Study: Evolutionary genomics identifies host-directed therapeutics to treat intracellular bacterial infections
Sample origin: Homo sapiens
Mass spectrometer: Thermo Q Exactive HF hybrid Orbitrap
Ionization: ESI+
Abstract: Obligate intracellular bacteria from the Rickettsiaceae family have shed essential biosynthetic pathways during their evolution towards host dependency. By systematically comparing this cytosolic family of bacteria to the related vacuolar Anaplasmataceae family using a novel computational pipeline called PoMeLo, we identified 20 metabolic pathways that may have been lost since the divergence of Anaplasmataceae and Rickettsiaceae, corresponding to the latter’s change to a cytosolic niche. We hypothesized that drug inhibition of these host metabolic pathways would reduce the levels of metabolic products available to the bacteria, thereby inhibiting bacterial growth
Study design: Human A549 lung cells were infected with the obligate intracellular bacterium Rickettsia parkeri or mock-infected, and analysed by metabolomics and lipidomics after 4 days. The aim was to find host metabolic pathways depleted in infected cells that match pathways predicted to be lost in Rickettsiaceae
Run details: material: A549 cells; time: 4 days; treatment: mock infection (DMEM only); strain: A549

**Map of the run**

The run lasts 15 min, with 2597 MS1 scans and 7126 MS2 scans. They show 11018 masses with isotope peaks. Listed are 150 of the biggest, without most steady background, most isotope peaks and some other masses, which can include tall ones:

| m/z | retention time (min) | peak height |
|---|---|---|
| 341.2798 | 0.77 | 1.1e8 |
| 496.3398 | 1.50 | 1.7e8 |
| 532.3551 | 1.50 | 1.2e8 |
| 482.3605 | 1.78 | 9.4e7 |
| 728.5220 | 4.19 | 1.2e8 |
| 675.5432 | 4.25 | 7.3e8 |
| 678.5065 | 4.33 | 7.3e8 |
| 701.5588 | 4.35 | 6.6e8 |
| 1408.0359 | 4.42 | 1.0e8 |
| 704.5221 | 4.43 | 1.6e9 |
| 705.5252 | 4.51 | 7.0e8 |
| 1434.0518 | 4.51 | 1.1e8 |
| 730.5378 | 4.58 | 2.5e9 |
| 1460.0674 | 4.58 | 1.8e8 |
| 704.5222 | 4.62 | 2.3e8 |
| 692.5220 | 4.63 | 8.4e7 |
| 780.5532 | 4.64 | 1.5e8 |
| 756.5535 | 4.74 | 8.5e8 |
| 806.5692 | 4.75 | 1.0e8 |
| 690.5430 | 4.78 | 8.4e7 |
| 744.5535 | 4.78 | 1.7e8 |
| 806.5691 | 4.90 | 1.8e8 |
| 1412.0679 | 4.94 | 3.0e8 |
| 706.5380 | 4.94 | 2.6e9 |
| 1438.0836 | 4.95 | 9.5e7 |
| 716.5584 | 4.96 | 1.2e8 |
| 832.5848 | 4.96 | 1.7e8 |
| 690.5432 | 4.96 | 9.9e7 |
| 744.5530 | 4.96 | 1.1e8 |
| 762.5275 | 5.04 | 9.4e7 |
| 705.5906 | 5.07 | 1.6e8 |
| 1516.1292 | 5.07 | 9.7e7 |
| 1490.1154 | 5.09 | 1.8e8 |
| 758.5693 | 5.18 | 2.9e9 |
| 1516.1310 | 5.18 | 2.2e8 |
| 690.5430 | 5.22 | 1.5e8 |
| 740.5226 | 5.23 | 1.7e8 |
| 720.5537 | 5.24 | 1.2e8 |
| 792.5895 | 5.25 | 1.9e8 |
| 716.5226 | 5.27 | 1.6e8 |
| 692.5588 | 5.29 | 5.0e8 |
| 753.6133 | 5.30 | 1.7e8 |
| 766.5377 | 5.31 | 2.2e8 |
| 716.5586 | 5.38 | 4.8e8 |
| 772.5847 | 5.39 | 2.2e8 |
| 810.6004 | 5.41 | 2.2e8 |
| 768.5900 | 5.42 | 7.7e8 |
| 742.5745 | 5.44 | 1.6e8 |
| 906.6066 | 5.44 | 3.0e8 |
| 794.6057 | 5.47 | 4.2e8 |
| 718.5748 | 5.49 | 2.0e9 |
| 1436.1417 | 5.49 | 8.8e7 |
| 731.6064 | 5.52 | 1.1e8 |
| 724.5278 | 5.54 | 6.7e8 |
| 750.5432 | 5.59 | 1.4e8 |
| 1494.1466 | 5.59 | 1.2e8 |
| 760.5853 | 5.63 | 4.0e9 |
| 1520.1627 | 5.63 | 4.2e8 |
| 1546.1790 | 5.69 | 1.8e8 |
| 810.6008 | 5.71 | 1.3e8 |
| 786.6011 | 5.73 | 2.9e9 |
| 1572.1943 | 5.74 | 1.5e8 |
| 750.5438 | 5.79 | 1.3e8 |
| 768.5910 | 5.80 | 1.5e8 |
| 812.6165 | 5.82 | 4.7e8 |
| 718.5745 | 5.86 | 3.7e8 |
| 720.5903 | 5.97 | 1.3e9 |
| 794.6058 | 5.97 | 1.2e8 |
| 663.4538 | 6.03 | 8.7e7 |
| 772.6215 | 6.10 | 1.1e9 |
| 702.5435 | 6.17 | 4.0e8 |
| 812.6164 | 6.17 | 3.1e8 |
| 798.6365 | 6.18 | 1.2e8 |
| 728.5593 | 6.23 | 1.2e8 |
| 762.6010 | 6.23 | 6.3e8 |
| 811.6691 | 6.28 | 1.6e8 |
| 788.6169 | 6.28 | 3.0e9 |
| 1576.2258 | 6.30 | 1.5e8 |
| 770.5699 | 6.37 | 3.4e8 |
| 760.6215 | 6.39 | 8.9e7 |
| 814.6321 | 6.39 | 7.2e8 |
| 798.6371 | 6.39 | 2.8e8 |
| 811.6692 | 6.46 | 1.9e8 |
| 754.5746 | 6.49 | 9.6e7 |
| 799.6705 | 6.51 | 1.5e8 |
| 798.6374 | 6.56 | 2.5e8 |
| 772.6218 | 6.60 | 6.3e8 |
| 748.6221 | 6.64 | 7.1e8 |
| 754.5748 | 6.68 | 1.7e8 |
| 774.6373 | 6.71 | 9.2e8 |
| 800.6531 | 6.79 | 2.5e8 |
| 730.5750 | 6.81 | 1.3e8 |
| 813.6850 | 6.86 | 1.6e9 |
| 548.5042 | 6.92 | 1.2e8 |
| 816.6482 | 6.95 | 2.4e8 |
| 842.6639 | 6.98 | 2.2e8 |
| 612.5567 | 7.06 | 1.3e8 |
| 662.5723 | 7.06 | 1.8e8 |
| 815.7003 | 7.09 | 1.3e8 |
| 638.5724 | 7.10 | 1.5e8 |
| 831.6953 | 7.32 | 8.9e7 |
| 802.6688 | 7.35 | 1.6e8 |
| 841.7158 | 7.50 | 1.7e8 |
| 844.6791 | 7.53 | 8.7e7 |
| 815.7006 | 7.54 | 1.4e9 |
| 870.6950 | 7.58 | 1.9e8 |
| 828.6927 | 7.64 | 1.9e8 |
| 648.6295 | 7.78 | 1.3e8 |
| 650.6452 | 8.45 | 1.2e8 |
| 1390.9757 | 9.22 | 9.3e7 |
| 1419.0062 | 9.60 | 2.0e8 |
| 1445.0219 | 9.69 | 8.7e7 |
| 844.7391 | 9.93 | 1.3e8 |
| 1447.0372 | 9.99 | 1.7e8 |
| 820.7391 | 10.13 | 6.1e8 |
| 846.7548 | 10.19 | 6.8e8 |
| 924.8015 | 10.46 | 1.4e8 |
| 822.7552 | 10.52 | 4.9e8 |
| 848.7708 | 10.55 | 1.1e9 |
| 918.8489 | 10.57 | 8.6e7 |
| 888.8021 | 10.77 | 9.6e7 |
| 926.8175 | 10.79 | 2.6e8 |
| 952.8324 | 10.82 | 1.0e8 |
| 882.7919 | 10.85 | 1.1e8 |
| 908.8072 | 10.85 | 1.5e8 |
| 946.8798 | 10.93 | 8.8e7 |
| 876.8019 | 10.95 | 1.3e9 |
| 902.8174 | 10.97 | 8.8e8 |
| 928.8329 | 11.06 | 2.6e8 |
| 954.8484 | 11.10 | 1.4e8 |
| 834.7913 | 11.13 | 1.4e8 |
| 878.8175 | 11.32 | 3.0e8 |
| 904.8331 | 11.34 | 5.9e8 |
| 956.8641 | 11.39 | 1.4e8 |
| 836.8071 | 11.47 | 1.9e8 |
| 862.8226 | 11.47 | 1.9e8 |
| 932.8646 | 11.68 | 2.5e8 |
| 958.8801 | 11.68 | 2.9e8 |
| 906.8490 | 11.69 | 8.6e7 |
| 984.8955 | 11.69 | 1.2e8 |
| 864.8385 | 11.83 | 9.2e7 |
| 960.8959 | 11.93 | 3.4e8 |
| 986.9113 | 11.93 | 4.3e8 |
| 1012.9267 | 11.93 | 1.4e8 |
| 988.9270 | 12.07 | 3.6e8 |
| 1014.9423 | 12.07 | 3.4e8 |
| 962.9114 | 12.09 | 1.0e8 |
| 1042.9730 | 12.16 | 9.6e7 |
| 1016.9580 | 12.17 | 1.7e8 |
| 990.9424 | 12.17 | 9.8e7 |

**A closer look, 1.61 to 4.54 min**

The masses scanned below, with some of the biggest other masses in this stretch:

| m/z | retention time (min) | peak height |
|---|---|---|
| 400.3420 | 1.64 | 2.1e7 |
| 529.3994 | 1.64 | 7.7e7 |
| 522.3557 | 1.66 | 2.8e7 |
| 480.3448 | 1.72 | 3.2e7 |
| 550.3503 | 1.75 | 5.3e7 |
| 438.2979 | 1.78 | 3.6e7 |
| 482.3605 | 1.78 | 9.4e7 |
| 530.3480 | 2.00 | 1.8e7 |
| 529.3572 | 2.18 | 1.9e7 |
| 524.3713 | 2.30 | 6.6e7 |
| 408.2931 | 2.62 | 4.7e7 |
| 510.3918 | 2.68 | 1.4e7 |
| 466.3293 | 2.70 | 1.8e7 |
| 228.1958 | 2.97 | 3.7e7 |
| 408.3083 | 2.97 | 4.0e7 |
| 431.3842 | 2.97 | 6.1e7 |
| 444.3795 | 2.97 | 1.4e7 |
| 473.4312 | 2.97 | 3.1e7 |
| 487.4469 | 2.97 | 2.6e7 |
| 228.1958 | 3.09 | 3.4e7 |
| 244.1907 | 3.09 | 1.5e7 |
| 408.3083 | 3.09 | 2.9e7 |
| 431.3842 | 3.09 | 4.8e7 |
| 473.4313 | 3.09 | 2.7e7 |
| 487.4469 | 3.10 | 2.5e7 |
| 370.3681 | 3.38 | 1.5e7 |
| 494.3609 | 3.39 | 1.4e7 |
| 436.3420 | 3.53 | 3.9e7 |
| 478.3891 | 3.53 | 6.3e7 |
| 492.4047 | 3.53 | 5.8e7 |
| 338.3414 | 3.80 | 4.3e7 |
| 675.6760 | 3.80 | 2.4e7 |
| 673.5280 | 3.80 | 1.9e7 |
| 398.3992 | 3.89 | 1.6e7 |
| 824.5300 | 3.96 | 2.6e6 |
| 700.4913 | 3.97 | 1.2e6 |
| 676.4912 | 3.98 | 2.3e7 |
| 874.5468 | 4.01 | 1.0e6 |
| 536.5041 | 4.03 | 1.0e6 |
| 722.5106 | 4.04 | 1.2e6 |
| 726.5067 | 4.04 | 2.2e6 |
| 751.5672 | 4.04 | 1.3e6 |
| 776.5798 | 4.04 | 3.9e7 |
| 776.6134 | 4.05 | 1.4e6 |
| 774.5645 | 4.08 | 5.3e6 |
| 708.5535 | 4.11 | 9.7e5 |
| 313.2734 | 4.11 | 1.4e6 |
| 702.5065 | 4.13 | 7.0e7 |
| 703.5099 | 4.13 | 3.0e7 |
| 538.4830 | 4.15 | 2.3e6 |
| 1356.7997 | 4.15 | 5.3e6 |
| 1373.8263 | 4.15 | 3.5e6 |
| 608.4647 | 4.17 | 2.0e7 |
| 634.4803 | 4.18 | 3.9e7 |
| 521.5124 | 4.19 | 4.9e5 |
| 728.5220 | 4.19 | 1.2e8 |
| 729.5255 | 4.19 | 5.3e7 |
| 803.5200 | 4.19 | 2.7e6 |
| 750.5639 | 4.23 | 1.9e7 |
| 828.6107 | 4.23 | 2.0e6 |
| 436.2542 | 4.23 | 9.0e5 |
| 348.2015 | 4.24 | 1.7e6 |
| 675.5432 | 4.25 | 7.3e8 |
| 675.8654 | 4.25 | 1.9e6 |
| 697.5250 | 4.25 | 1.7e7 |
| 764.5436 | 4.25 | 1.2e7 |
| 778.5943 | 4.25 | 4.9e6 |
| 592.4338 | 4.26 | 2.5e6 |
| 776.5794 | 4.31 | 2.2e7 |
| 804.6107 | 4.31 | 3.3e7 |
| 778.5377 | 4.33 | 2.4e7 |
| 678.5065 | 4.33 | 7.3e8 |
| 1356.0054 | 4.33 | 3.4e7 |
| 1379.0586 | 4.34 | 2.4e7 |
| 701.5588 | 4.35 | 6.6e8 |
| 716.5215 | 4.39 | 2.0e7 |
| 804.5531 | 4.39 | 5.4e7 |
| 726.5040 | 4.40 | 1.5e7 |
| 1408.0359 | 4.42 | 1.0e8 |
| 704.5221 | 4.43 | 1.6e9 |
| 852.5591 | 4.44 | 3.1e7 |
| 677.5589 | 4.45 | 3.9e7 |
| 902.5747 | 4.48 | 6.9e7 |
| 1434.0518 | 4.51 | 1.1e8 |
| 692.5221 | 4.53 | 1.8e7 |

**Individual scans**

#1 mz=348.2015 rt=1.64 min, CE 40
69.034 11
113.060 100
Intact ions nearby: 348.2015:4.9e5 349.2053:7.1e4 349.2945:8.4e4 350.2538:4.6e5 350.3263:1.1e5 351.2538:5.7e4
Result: Assigned ions: 113.060 C6H9O2+, 69.034 C4H5O+. [M+NH4]+ of C16H26O7; a weak lead is Tetraethylene glycol dimethacrylate, C=C(C)C(=O)OCCOCCOCCOCCOC(=O)C(=C)C or something close to it.
Chance of each structure for C16H26O7 [M+NH4]+:
  Tetraethylene glycol dimethacrylate, C=C(C)C(=O)OCCOCCOCCOCCOC(=O)C(=C)C (33%)
  other (67%)

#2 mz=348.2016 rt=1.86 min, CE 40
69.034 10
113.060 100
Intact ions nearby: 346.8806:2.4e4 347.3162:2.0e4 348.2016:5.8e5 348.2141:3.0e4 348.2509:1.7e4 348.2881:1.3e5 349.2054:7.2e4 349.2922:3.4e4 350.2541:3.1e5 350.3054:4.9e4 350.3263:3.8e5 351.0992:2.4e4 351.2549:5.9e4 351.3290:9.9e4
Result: Assigned product ions: 113.060 C6H9O2+, 69.034 C4H5O+. [M+NH4]+ of C16H26O7; a weak lead is Tetraethylene glycol dimethacrylate, C=C(C)C(=O)OCCOCCOCCOCCOC(=O)C(=C)C or something close to it.
Chance of each structure for C16H26O7 [M+NH4]+:
  Tetraethylene glycol dimethacrylate, C=C(C)C(=O)OCCOCCOCCOCCOC(=O)C(=C)C (33%)
  other (67%)

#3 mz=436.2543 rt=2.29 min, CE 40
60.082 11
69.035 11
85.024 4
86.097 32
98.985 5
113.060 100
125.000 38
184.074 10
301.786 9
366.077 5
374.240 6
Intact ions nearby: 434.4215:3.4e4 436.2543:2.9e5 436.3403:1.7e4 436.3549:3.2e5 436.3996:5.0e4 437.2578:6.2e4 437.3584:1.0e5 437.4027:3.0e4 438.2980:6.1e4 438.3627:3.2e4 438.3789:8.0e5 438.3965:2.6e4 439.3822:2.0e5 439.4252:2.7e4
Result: Ion formula C20H38NO9+; adduct and structure open. A better scan would help confirm this. The spectrum may be mixed.

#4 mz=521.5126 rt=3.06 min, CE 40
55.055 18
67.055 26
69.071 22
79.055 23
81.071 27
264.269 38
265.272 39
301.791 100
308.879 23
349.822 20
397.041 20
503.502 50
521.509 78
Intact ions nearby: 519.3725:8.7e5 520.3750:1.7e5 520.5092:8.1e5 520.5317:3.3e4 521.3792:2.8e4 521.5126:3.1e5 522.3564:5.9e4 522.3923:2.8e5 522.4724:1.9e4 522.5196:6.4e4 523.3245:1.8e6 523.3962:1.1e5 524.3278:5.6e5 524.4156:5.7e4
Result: Ion formula C34H66NO2+; adduct and structure open. The selected precursor is its M+1 isotope peak.

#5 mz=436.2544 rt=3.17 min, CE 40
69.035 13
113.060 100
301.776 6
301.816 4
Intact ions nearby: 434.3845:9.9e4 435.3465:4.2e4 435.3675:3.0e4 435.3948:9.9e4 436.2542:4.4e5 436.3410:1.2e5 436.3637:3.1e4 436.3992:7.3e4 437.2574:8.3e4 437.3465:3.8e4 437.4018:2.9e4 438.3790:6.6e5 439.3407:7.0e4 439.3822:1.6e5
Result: [M+NH4]+ of C20H34O9; best candidate, uncertain: C=C(C)C(=O)OCCOCCOCCOCCOCCOCCOC(=O)C(=C)C. Likely class: Carboxylic acids and derivatives.
Chance of each structure for C20H34O9 [M+NH4]+:
  C=C(C)C(=O)OCCOCCOCCOCCOCCOCCOC(=O)C(=C)C (67%)
  other (33%)

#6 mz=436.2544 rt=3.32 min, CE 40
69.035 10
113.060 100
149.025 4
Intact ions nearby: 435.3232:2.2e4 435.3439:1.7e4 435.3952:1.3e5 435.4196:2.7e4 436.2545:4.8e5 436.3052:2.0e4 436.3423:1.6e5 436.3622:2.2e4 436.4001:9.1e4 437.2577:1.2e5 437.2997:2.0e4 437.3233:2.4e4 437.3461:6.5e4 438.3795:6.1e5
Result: Ion C20H38NO9+, likely [M+NH4]+ of C20H34O9; structure open. Likely class: Carboxylic acids and derivatives.
Chance of each structure for C20H34O9 [M+NH4]+:
  C=C(C)C(=O)OCCOCCOCCOCCOCCOCCOC(=O)C(=C)C (57%)
  other (43%)

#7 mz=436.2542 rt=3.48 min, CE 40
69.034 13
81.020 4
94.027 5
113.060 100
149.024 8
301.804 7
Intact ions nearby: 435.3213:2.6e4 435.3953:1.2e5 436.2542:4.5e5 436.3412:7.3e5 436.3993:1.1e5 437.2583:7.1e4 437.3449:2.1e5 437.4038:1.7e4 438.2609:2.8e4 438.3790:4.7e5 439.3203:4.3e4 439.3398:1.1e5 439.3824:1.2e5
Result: [M+NH4]+ of C20H34O9; best candidate, uncertain: C=C(C)C(=O)OCCOCCOCCOCCOCCOCCOC(=O)C(=C)C. Likely class: Carboxylic acids and derivatives. The spectrum may be mixed.
Chance of each structure for C20H34O9 [M+NH4]+:
  C=C(C)C(=O)OCCOCCOCCOCCOCCOCCOC(=O)C(=C)C (66%)
  other (34%)

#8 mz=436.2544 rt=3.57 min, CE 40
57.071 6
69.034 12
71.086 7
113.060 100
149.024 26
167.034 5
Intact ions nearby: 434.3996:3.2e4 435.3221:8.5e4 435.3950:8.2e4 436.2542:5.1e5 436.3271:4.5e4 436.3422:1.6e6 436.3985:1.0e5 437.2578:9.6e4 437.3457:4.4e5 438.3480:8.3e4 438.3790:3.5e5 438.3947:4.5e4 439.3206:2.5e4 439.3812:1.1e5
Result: [M+NH4]+ of C20H34O9; best candidate, uncertain: C=C(C)C(=O)OCCOCCOCCOCCOCCOCCOC(=O)C(=C)C. Likely class: Carboxylic acids and derivatives. The spectrum may be mixed.
Chance of each structure for C20H34O9 [M+NH4]+:
  C=C(C)C(=O)OCCOCCOCCOCCOCCOCCOC(=O)C(=C)C (65%)
  other (35%)

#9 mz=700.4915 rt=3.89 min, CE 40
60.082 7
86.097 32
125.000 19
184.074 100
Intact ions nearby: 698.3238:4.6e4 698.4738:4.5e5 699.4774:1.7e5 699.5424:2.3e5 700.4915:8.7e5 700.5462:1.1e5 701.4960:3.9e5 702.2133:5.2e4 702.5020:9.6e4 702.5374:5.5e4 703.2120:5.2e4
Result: Assigned product ions: 184.074 C5H15NO4P+, 86.097 C5H12N+. Fragments are those of a phosphatidylcholine. Mass fits PC 30:3, C38H70NO8P, as [M+H]+.

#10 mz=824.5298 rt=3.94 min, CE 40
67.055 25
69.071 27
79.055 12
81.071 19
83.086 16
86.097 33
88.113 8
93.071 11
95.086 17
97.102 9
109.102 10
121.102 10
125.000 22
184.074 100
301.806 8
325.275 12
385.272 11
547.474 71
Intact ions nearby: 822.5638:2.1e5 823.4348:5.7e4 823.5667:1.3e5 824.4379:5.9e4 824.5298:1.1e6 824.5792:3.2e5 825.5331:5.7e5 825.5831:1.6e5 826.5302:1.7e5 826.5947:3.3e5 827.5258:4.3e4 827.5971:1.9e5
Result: Fragment formulas: 184.074 C5H15NO4P+, 86.097 C5H12N+. Formula only (level 4): ion C41H79NO13P+; adduct uncertain.

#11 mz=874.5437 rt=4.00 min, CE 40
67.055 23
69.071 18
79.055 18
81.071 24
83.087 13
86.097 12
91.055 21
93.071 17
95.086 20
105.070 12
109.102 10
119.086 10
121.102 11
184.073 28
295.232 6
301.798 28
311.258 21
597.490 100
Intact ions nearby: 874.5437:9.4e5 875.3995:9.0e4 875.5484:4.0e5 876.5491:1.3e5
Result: Assigned product ions: 81.071 C6H9+, 67.055 C5H7+. Ion formula C45H81NO13P+; adduct and structure open. Likely class: Glycerophospholipids.

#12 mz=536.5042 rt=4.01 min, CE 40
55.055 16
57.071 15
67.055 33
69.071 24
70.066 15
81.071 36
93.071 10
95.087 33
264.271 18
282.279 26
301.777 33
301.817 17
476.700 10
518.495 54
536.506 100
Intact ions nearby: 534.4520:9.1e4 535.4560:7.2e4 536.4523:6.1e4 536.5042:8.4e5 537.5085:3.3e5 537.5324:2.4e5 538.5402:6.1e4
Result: Peaks explained: 518.495 C34H64NO2+, 95.087 C7H11+, 81.071 C6H9+, 69.071 C5H9+, 67.055 C5H7+, 55.055 C4H7+. The fragments point to ceramide: Cer 18:1;O2/16:1, C34H65NO3, [M+H]+.

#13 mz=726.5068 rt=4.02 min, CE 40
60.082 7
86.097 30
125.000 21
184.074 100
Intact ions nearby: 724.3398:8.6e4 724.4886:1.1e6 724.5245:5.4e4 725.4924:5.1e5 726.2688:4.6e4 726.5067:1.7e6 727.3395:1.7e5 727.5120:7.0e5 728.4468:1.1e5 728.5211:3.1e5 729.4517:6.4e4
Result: Fragment formulas: 184.074 C5H15NO4P+, 125.000 C2H6O4P+, 86.097 C5H12N+. PC 32:4, C40H72NO8P, [M+H]+; phosphatidylcholine by its class-specific fragments.

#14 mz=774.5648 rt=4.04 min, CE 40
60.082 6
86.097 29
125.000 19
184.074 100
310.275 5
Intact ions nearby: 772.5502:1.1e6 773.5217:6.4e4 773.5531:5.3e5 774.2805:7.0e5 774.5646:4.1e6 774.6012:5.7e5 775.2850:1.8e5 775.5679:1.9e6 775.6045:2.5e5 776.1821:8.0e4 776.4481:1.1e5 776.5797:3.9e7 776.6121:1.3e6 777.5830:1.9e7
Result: Assigned ions: 184.074 C5H15NO4P+, 86.097 C5H12N+. Ion formula C42H81NO9P+; adduct and structure open. Likely class: Glycerophospholipids.

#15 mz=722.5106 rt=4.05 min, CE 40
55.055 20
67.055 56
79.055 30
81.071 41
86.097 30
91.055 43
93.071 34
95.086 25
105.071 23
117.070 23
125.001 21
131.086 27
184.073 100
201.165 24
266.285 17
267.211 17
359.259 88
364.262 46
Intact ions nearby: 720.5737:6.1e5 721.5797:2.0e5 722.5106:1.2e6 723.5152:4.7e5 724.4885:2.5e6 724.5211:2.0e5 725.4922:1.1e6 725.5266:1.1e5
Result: Fragment formulas: 93.071 C7H9+, 91.055 C7H7+, 86.097 C5H12N+, 81.071 C6H9+, 79.055 C6H7+, 67.055 C5H7+. Ion formula C41H73NO7P+; adduct and structure open. Likely class: Glycerophospholipids.

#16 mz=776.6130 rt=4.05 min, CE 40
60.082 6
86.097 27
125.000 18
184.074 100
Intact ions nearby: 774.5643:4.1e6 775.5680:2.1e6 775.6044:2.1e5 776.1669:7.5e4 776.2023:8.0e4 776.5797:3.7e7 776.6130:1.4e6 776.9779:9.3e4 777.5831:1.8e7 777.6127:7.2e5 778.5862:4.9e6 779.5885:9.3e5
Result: [M+H]+ of PC 35:0, C43H86NO8P.

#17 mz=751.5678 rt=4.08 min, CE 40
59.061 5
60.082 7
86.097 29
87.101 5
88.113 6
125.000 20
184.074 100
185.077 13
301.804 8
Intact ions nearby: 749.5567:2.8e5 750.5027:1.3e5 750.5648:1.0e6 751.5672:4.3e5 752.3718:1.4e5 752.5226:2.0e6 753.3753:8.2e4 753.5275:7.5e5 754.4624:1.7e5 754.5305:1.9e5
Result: Tentatively the lipid PC 32:0;O (C40H81NO9P, [M]+). The selected precursor is its M+1 isotope peak.

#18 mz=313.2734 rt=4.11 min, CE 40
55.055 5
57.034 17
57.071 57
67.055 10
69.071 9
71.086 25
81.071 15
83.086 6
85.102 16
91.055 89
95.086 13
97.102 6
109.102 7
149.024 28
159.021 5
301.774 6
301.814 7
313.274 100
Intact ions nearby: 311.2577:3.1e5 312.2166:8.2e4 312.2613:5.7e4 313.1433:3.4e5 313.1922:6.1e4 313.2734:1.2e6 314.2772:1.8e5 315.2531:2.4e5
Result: Ion formula C19H37O3+; adduct and structure open. Possibly formed in the source.

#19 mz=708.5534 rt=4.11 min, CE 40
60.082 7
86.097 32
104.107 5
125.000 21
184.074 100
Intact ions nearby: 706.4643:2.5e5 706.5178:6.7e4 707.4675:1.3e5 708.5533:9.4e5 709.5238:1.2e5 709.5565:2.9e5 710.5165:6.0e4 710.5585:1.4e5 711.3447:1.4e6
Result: Fragments with one fitting formula: 104.107 C5H14NO+, 86.097 C5H12N+, 60.082 C3H10N+.

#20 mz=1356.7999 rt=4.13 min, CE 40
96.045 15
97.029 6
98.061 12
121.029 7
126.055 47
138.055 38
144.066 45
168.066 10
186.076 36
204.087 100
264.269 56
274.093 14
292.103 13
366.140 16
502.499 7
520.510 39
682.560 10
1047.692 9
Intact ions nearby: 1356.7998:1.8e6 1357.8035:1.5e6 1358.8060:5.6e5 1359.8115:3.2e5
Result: Peaks explained: 204.087 C8H14NO5+, 144.066 C6H10NO3+, 138.055 C7H8NO2+, 126.055 C6H8NO2+. Ion C65H118N3O26+, likely [M+H]+ of C65H117N3O26; structure open. Likely class: Sphingolipids.
Chance of each structure for C65H117N3O26 [M+H]+:
  GM2 d18:1/16:0, CCCCCCCCCCCCCC=CC(O)C(COC1OC(CO)C(OC2OC(CO)C(OC3OC(CO)C(O)C(O)C3NC(C)=O)C(OC3(C(=O)O)CC(O)C(NC(C)=O)C(C(O)C(O)CO)O3)C2O)C(O)C1O)NC(=O)CCCCCCCCCCCCCCC (48%)
  CCCCCCCCCCCCCC=CC(O)C(COC1OC(CO)C(OC2OC(CO)C(OC3OC(COC4(C(=O)O)CC(O)C(NC(C)=O)C(C(O)C(O)CO)O4)C(O)C(O)C3NC(C)=O)C(O)C2O)C(O)C1O)NC(=O)CCCCCCCCCCCCCCC (5%)
  other (47%)

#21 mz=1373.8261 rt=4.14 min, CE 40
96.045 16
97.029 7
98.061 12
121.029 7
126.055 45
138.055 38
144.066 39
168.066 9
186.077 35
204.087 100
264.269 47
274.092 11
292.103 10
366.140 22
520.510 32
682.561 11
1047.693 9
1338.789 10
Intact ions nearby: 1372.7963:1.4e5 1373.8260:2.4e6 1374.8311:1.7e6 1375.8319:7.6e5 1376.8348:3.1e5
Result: Elutes with scan 20, and the two masses fit one molecule, C65H117N3O26, as [M+H]+ there and [M+NH4]+ here. That would make the ion C65H121N4O26+.
Chance of each structure for C65H117N3O26 [M+NH4]+:
  GM2 d18:1/16:0, CCCCCCCCCCCCCC=CC(O)C(COC1OC(CO)C(OC2OC(CO)C(OC3OC(CO)C(O)C(O)C3NC(C)=O)C(OC3(C(=O)O)CC(O)C(NC(C)=O)C(C(O)C(O)CO)O3)C2O)C(O)C1O)NC(=O)CCCCCCCCCCCCCCC (44%)
  GM2 d20:1/14:0, CCCCCCCCCCCCCCCC=CC(O)C(COC1OC(CO)C(OC2OC(CO)C(OC3OC(CO)C(O)C(O)C3NC(C)=O)C(OC3(C(=O)O)CC(O)C(NC(C)=O)C(C(O)C(O)CO)O3)C2O)C(O)C1O)NC(=O)CCCCCCCCCCCCC (6%)
  other (50%)

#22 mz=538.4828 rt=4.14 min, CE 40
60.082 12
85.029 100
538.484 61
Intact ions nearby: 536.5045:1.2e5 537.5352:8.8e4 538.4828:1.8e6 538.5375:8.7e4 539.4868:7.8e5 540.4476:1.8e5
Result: Peaks explained: 85.029 C4H5O2+, 60.082 C3H10N+. Ion formula C33H64NO4+; adduct and structure open. Likely class: Fatty Acyls.

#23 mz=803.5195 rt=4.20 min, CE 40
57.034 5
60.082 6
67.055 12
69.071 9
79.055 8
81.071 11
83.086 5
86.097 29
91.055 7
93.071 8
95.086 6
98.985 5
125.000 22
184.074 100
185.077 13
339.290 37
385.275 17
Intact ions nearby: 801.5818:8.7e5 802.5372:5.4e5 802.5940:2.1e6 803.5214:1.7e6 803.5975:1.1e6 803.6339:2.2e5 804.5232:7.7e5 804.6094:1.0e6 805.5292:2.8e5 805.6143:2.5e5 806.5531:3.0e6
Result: Fragments with one fitting formula: 86.097 C5H12N+, 81.071 C6H9+, 79.055 C6H7+, 69.071 C5H9+, 67.055 C5H7+.

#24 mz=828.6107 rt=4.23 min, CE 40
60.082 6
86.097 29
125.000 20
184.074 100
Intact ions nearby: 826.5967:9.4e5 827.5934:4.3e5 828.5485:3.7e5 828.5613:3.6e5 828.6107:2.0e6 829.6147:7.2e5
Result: Fragments with one fitting formula: 86.097 C5H12N+, 60.082 C3H10N+.

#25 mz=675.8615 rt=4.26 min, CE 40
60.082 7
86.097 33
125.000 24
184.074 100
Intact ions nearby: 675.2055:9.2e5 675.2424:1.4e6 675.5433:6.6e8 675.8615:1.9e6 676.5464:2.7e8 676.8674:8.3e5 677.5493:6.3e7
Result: Fragments with one fitting formula: 86.097 C5H12N+, 60.082 C3H10N+. The spectrum may be mixed.

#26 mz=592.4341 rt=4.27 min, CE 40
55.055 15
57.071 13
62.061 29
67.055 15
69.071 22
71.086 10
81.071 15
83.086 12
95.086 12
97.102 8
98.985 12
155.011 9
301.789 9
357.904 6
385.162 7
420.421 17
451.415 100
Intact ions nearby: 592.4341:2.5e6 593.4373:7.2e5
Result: Ion formula C31H63NO7P+; adduct and structure open.

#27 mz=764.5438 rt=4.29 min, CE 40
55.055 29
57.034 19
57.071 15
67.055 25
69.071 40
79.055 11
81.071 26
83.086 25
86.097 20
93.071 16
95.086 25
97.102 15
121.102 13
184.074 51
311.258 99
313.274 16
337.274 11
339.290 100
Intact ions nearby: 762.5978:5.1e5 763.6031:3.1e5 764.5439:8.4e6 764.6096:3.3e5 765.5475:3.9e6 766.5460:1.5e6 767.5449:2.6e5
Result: Assigned ions: 184.074 C5H15NO4P+, 81.071 C6H9+, 69.071 C5H9+, 55.055 C4H7+. Ion formula C40H79NO10P+; adduct and structure open.

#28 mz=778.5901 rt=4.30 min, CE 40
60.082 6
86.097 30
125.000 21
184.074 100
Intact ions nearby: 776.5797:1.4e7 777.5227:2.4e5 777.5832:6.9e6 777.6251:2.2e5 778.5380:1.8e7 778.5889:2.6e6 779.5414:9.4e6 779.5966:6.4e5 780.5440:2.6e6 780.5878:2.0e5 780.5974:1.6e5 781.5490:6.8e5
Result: Fragments with one fitting formula: 86.097 C5H12N+, 60.082 C3H10N+. The spectrum may be mixed.

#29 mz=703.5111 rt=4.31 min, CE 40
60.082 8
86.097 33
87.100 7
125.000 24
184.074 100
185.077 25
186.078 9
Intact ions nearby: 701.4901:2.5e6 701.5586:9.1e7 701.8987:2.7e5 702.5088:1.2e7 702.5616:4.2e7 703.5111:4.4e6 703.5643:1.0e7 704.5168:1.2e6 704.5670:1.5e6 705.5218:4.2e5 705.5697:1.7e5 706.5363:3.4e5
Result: [M+H]+ of PC 30:2, C38H72NO8P. The selected precursor is its M+1 isotope peak. The spectrum may be mixed.

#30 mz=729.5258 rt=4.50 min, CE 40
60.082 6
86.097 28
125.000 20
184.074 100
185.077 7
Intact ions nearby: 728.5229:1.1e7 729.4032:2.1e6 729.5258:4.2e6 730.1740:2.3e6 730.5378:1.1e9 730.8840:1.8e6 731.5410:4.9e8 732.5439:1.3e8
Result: Likely the lipid PC 32:3 (C40H74NO8P, [M+H]+). The selected precursor is its M+1 isotope peak.

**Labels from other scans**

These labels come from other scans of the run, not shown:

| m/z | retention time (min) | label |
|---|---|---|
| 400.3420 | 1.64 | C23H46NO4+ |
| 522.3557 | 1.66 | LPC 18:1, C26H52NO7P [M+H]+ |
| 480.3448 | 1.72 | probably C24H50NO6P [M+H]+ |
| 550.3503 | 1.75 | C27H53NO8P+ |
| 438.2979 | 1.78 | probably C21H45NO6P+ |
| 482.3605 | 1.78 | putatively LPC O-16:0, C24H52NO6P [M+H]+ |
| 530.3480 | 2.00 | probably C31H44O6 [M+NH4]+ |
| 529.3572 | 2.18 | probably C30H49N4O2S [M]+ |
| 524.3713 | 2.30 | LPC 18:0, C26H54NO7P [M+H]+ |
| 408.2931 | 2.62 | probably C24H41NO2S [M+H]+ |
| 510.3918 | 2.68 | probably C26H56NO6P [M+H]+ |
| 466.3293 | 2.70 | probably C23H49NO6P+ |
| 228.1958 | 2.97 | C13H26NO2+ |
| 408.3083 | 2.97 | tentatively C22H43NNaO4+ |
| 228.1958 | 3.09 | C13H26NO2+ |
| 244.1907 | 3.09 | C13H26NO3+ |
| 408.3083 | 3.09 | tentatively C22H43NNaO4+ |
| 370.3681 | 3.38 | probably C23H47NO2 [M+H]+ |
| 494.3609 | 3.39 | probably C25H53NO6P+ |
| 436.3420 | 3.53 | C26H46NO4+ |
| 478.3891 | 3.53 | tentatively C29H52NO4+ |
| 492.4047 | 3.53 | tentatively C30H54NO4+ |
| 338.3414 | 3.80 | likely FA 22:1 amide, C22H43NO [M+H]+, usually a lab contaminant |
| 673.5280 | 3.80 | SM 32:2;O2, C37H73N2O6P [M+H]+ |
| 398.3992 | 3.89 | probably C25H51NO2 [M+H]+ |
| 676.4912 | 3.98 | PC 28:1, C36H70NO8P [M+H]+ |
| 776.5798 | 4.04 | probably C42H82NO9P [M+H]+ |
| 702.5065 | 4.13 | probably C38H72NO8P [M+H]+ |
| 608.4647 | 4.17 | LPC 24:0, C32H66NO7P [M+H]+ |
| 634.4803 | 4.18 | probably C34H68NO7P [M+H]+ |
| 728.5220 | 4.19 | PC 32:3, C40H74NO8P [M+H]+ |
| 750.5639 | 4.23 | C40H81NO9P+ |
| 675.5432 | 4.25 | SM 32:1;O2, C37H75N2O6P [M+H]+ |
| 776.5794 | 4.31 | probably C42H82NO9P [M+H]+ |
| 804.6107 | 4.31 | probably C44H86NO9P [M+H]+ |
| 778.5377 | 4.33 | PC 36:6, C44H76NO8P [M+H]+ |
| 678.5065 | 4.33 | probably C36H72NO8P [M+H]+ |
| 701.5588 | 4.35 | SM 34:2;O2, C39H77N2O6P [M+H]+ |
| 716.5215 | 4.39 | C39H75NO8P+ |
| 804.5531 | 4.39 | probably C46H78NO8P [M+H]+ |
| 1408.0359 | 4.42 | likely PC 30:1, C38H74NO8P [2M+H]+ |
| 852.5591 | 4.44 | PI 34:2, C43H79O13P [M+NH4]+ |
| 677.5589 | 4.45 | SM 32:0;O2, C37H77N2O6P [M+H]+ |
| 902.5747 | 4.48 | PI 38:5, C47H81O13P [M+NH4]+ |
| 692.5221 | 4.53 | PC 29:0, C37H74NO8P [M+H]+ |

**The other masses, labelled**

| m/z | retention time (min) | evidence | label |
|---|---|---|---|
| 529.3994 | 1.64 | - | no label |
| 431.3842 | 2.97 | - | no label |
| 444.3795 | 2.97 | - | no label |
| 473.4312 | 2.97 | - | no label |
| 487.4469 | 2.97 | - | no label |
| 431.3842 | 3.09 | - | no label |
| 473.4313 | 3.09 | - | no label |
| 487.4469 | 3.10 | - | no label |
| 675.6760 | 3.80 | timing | probably [2M+H]+ of the molecule that gives 338.3414 (likely FA 22:1 amide), usually a lab contaminant |
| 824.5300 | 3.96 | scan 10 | C41H79NO13P+ |
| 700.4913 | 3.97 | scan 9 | PC 30:3, C38H70NO8P [M+H]+ |
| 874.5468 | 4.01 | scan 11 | C45H81NO13P+ |
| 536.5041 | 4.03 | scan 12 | Cer 18:1;O2/16:1, C34H65NO3 [M+H]+ |
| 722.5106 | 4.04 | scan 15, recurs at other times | C41H73NO7P+ (perhaps background, or a peak's tail) |
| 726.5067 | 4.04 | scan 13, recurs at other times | PC 32:4, C40H72NO8P [M+H]+ (perhaps background, or a peak's tail) |
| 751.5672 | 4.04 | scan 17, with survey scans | probably an isotope peak of 750.5640 |
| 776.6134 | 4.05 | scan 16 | PC 35:0, C43H86NO8P [M+H]+ |
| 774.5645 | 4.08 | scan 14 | C42H81NO9P+ |
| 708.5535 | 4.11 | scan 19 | no label |
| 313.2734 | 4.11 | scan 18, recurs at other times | C19H37O3+ (perhaps background, or a peak's tail) |
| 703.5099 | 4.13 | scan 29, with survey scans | probably an isotope peak of 702.5065 |
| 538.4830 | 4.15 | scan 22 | C33H64NO4+ |
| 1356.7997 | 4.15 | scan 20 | probably C65H117N3O26 [M+H]+ |
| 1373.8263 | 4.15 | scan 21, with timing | probably [M+NH4]+ of the molecule that gives 1356.7997 (C65H117N3O26) |
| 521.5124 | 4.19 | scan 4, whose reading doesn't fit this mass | no label |
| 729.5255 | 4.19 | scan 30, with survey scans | probably an isotope peak of 728.5220 |
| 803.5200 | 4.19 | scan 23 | no label |
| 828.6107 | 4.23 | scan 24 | no label |
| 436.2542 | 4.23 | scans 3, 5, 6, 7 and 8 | tentatively C=C(C)C(=O)OCCOCCOCCOCCOCCOCCOC(=O)C(=C)C, C20H34O9 [M+NH4]+, usually a lab contaminant |
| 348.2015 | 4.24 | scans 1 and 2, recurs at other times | tentatively Tetraethylene glycol dimethacrylate or an isomer, C16H26O7 [M+NH4]+, usually a lab contaminant (perhaps background, or a peak's tail) |
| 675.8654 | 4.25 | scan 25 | no label |
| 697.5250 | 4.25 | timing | probably [M+Na]+ of the molecule that gives 675.5432 (SM 32:1;O2) |
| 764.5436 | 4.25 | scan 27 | C40H79NO10P+ |
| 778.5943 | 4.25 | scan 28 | no label |
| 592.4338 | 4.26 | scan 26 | C31H63NO7P+ |
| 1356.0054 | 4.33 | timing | probably [2M+H]+ of the molecule that gives 678.5065 (C36H72NO8P) |
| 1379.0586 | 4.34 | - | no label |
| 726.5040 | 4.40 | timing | probably [M+Na]+ of the molecule that gives 1408.0359 (likely PC 30:1) |
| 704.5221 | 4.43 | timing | probably [M+H]+ of the molecule that gives 1408.0359 (likely PC 30:1) |
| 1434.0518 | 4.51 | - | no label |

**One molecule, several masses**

- At 3.80 min, 2 masses probably come from one molecule, likely FA 22:1 amide (C22H43NO), usually a lab contaminant: 338.3414 [M+H]+ and 675.6760 [2M+H]+.
- At 4.15 min, 2 masses probably come from one molecule, C65H117N3O26: 1356.7997 [M+H]+ and 1373.8263 [M+NH4]+.
- At 4.25 min, 2 masses probably come from one molecule, SM 32:1;O2 (C37H75N2O6P): 675.5432 [M+H]+ and 697.5250 [M+Na]+.
- At 4.33 min, 2 masses probably come from one molecule, C36H72NO8P: 678.5065 [M+H]+ and 1356.0054 [2M+H]+.
- At 4.42 min, 3 masses probably come from one molecule, likely PC 30:1 (C38H74NO8P): 1408.0359 [2M+H]+, 704.5221 [M+H]+ and 726.5040 [M+Na]+.